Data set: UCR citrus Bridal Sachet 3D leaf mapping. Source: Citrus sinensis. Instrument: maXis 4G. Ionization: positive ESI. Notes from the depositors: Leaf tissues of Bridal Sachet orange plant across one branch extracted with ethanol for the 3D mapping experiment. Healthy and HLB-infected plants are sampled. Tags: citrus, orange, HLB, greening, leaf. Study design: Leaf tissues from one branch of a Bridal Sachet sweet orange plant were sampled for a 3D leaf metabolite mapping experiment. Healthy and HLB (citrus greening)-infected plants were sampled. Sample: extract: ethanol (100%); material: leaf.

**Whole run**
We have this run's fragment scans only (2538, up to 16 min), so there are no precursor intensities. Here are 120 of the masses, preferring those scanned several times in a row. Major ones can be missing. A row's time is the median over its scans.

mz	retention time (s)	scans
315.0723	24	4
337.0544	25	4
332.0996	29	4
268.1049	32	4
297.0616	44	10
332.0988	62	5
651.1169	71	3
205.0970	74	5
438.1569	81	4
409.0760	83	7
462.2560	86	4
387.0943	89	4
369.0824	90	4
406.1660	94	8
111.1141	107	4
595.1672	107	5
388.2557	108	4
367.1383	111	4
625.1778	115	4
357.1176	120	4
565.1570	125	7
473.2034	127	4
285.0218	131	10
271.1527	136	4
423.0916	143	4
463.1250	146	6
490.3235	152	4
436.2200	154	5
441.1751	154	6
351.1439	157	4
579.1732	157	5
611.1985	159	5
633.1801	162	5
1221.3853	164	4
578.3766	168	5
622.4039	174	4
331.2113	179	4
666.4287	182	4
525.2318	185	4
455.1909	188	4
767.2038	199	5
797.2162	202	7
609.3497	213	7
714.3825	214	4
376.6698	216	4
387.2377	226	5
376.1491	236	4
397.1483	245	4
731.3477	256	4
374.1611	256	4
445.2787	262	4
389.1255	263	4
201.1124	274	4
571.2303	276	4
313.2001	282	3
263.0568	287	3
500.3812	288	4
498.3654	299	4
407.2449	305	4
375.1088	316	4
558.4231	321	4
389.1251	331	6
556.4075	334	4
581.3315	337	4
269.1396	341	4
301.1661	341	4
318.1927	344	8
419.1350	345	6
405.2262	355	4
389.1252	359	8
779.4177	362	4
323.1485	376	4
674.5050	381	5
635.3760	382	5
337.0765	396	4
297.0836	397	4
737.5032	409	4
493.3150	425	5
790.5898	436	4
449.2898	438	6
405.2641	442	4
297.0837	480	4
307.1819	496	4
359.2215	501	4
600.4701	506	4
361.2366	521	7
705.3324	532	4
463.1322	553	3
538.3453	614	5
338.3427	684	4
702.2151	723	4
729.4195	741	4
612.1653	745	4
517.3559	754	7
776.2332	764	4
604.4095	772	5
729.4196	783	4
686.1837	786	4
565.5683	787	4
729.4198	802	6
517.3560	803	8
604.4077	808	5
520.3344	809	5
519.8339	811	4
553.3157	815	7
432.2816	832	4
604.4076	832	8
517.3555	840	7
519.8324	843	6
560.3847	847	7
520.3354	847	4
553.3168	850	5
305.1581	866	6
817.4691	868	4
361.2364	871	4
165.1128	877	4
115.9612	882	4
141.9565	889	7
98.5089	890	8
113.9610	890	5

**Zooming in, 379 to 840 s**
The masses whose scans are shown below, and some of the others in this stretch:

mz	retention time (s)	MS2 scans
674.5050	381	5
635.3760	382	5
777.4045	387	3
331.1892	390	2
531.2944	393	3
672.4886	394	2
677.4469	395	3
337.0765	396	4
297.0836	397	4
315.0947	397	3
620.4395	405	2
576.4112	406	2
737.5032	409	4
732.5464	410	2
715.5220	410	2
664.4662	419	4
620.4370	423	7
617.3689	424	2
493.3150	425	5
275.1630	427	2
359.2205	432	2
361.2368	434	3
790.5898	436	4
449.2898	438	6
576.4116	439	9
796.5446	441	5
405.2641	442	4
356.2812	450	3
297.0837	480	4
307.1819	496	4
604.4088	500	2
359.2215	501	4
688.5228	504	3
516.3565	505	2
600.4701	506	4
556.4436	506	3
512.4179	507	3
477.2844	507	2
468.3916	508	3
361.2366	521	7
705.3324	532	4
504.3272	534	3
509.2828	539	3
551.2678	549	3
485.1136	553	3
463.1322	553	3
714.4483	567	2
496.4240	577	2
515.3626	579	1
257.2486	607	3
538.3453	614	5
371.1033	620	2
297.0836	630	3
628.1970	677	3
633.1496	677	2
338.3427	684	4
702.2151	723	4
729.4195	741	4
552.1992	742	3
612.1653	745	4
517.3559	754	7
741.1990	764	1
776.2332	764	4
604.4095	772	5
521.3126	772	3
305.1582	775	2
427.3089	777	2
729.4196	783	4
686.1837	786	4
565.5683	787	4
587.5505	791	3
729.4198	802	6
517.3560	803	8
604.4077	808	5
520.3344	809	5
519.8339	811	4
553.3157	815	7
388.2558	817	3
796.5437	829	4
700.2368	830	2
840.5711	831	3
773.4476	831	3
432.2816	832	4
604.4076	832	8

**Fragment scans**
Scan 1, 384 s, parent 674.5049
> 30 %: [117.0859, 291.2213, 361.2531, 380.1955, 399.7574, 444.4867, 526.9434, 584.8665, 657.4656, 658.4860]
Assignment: Composition C33H72NO12+; not identified further. Another ion of the same compound would help confirm this. Some main peaks are unassigned, so the spectrum may be mixed.

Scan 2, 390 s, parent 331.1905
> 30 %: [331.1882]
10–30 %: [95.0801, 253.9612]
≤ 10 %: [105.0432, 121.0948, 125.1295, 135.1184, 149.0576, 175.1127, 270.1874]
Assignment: Best ion formula, uncertain: C18H28NaO4+. Another ion of the same compound would help confirm this.

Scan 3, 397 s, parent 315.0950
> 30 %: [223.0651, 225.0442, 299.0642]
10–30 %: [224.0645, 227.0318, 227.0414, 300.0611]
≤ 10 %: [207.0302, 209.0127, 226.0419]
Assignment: Reads as siloxane background ion. Confidence 0.95.

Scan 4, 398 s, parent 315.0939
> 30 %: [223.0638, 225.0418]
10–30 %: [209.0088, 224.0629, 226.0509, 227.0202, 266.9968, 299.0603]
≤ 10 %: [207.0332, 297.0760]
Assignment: Reads as siloxane background ion. A better scan would help confirm this. Confidence 0.93.

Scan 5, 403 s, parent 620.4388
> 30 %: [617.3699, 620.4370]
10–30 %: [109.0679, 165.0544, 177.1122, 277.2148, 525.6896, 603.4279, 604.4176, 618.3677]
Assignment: Composition C32H62NO10+; not identified further. A better scan would help confirm this.

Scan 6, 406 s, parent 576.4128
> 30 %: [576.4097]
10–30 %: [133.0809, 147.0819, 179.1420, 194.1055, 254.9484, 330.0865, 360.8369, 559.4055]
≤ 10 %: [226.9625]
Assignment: Best ion formula, uncertain: C30H58NO9+. A better scan would help confirm this.

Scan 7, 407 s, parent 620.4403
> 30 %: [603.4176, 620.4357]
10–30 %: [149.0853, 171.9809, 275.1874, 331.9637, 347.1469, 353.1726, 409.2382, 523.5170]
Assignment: Composition C32H62NO10+; not identified further. A better scan would help confirm this.

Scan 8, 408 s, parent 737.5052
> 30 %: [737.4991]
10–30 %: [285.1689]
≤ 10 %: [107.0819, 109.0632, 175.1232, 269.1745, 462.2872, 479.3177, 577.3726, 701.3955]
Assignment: Best ion formula, uncertain: C36H74NaO13+. Another ion of the same compound would help confirm this.

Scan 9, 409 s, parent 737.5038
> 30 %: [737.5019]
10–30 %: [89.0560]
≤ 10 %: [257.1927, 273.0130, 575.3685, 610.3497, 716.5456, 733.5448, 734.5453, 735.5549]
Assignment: Best ion formula, uncertain: C36H74NaO13+. Another ion of the same compound would help confirm this.

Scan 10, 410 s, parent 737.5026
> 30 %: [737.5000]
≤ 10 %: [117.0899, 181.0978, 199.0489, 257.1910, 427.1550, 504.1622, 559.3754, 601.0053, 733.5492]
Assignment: Best ion formula, uncertain: C36H74NaO13+. Another ion of the same compound would help confirm this.

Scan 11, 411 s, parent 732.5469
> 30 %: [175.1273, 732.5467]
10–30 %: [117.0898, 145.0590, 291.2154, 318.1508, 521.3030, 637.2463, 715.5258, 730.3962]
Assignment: Best ion formula, uncertain: C36H78NO13+. Another ion of the same compound would help confirm this.

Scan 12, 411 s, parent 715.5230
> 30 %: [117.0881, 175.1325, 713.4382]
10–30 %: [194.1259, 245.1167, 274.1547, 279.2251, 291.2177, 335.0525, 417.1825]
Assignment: Best ion formula, uncertain: C36H75O13+. A better scan would help confirm this. Some main peaks are unassigned, so the spectrum may be mixed.

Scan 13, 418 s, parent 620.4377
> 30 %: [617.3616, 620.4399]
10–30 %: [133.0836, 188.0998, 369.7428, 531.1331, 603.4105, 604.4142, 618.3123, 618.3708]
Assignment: Composition C32H62NO10+; not identified further. A better scan would help confirm this. Some main peaks are unassigned, so the spectrum may be mixed.

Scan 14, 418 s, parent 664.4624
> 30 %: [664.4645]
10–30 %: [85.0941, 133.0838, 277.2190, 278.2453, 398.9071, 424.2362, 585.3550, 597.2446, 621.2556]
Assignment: Composition C34H66NO11+; not identified further. A better scan would help confirm this.

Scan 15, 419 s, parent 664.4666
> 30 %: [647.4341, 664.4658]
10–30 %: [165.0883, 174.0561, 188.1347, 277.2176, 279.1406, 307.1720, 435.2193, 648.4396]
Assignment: Best ion formula, uncertain: C34H66NO11+. A better scan would help confirm this.

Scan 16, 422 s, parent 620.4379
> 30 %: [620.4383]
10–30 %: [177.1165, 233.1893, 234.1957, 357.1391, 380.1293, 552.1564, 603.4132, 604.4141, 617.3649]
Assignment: Best ion formula, uncertain: C32H62NO10+. A better scan would help confirm this.

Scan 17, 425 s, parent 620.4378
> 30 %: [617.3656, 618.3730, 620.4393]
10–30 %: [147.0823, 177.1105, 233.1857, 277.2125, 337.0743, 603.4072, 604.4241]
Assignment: Best ion formula, uncertain: C32H62NO10+. A better scan would help confirm this. Some main peaks are unassigned, so the spectrum may be mixed.

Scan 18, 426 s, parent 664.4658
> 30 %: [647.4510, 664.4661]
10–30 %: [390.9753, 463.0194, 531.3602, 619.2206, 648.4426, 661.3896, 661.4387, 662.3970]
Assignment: Composition C34H66NO11+; not identified further. A better scan would help confirm this.

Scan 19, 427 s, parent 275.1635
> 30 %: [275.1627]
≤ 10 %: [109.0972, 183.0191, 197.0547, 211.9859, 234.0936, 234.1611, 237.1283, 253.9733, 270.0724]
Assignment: Best ion formula, uncertain: C15H24NaO3+. Another ion of the same compound would help confirm this.

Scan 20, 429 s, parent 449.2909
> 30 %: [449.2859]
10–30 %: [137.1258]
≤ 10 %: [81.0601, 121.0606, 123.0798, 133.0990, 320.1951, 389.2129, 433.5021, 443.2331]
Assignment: Best ion formula, uncertain: C24H42NaO6+. Another ion of the same compound would help confirm this.

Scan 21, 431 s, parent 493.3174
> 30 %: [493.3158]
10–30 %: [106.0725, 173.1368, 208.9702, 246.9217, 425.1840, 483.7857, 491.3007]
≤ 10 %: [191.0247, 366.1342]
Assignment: Best ion formula, uncertain: C26H46NaO7+. Another ion of the same compound would help confirm this.

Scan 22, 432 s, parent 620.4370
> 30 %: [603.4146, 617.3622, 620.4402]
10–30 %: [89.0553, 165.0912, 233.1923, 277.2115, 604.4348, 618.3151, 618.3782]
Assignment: Best ion formula, uncertain: C32H62NO10+.

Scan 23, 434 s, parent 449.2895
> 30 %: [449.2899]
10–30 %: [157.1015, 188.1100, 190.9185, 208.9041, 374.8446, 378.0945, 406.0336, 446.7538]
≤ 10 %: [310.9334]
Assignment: Best ion formula, uncertain: C24H42NaO6+. Another ion of the same compound would help confirm this.

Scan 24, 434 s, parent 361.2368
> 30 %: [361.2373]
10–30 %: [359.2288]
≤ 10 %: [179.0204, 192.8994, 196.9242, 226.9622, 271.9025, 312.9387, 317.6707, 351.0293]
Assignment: Best ion formula, uncertain: C20H34NaO4+. A better scan would help confirm this.

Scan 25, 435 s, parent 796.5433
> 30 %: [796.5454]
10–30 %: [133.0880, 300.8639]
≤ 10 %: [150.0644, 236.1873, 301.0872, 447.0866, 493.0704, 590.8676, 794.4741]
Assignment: Composition C40H78NO14+; not identified further. A better scan would help confirm this.

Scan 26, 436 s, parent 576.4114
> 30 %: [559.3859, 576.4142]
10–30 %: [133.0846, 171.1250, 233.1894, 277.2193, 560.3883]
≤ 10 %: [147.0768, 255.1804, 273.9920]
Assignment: Composition C30H58NO9+; not identified further. A better scan would help confirm this.

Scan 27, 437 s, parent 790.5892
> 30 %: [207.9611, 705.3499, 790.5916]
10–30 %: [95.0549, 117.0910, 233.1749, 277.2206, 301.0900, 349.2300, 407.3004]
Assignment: Best ion formula, uncertain: C39H84NO14+. The call may need more than this one scan. Some main peaks are unassigned, so the spectrum may be mixed.

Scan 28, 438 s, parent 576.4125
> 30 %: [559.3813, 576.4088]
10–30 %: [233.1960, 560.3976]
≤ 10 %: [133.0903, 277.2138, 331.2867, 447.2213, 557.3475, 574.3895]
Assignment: Composition C30H58NO9+; not identified further. A better scan would help confirm this.

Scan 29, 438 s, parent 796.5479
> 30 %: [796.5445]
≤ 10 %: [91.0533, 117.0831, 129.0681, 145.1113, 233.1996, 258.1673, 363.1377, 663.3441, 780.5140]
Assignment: Best ion formula, uncertain: C40H78NO14+. A better scan would help confirm this.

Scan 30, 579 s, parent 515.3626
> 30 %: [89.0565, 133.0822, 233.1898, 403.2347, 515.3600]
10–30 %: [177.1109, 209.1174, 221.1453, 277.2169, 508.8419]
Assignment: Best ion formula, uncertain: C28H51O8+. A better scan would help confirm this.

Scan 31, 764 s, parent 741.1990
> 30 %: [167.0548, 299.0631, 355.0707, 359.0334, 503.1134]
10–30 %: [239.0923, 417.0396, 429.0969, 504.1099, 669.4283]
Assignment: Reads as siloxane background ion. A better scan would help confirm this. Confidence 0.93.

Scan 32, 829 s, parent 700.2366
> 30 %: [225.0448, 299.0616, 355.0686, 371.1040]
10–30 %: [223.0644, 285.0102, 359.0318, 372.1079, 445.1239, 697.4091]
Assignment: Reads as siloxane background ion. Confidence 0.95.

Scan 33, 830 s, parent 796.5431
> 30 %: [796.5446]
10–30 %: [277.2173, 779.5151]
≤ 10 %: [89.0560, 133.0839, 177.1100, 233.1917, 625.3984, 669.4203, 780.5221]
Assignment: Best ion formula, uncertain: C40H78NO14+. Confidence 0.85.
Peak assignments: 796.5446 = C40H78NO14+ (precursor) | 779.5151 = C40H75O14+ | 277.2173 = C18H29O2+ | 177.1100 = C8H17O4+ | 133.0839 = C6H13O3+

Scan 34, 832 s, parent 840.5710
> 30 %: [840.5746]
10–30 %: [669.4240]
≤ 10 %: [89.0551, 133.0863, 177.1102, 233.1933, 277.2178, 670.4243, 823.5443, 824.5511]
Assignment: Mass differences fit NH3 to 823.5443. No confident formula. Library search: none.

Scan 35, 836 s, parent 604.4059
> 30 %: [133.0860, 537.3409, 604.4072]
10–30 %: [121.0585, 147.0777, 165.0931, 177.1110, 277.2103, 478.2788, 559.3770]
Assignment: Best ion formula, uncertain: C28H62NO10S+. The call may need more than this one scan.

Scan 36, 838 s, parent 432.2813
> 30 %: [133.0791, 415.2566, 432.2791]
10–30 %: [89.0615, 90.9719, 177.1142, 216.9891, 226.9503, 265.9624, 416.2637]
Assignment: Composition C18H42NO10+; not identified further. A better scan would help confirm this.

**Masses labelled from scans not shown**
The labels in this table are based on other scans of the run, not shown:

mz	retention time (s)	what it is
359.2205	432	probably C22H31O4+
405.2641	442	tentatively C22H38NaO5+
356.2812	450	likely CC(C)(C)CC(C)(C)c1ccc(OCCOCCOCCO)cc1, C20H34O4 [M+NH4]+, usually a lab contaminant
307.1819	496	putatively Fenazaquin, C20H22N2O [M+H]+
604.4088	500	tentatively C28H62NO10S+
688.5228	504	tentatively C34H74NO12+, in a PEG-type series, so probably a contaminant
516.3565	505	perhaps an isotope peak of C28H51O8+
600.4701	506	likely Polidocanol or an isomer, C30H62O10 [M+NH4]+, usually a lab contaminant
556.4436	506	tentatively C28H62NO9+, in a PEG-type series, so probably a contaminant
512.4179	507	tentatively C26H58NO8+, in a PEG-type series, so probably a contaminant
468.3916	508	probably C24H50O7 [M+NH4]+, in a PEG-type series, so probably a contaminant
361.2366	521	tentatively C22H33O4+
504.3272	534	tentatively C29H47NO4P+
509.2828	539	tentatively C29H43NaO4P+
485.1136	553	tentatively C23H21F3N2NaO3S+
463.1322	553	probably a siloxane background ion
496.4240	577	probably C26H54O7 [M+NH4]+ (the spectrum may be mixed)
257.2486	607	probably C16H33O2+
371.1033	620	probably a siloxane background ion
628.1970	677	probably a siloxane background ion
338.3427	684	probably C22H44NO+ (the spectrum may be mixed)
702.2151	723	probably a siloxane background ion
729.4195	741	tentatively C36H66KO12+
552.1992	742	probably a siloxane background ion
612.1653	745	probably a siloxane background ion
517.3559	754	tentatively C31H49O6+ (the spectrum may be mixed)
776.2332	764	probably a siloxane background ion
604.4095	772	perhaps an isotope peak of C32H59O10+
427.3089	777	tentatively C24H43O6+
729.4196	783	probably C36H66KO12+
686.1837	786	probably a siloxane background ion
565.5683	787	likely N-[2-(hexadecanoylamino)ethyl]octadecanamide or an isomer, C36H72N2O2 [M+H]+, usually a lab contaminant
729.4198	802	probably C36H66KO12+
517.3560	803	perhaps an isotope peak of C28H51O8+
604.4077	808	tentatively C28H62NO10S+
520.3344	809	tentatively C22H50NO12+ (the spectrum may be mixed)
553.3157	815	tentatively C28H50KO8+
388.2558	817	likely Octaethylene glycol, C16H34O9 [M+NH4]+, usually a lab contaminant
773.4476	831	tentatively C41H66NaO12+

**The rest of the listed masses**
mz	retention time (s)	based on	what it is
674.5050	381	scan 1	probably C33H72NO12+ (the spectrum may be mixed)
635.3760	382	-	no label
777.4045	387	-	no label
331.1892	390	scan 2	tentatively C18H28NaO4+
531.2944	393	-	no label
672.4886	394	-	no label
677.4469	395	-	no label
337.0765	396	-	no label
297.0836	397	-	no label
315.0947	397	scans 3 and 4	probably a siloxane background ion
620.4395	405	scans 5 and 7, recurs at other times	probably C32H62NO10+ (perhaps background, or a peak's tail)
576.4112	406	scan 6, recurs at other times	tentatively C30H58NO9+ (perhaps background, or a peak's tail)
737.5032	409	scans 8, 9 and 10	tentatively C36H74NaO13+
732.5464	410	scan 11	tentatively C36H78NO13+
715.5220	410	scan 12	tentatively C36H75O13+ (the spectrum may be mixed)
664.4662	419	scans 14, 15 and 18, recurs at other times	probably C34H66NO11+ (perhaps background, or a peak's tail)
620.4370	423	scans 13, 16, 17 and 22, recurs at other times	probably C32H62NO10+ (the spectrum may be mixed) (perhaps background, or a peak's tail)
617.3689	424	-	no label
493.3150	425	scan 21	tentatively C26H46NaO7+
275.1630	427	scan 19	tentatively C15H24NaO3+
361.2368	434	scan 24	tentatively C20H34NaO4+
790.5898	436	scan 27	tentatively C39H84NO14+ (the spectrum may be mixed)
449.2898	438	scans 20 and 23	tentatively C24H42NaO6+
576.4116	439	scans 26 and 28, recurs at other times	probably C30H58NO9+ (perhaps background, or a peak's tail)
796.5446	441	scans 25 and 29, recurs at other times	probably C40H78NO14+ (perhaps background, or a peak's tail)
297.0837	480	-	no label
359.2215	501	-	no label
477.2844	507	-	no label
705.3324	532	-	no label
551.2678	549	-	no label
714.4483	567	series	likely a PEG-type polymer or detergent, in a series with steps of C2H4O
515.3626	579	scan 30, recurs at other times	tentatively C28H51O8+ (perhaps background, or a peak's tail)
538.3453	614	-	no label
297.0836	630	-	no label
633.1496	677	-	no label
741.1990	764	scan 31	probably a siloxane background ion
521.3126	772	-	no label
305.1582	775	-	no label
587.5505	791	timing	probably [M+Na]+ of the molecule that gives 565.5683 (likely N-[2-(hexadecanoylamino)ethyl]octadecanamide or an isomer), usually a lab contaminant
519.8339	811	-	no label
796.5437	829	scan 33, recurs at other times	tentatively C40H78NO14+ (perhaps background, or a peak's tail)
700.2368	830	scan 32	probably a siloxane background ion
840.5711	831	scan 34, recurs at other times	no label (perhaps background, or a peak's tail)
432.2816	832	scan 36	probably C18H42NO10+
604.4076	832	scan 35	tentatively C28H62NO10S+

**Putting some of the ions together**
- At 787 s, 2 masses probably come from one molecule, likely N-[2-(hexadecanoylamino)ethyl]octadecanamide or an isomer (C36H72N2O2), usually a lab contaminant: 565.5683 [M+H]+ and 587.5505 [M+Na]+.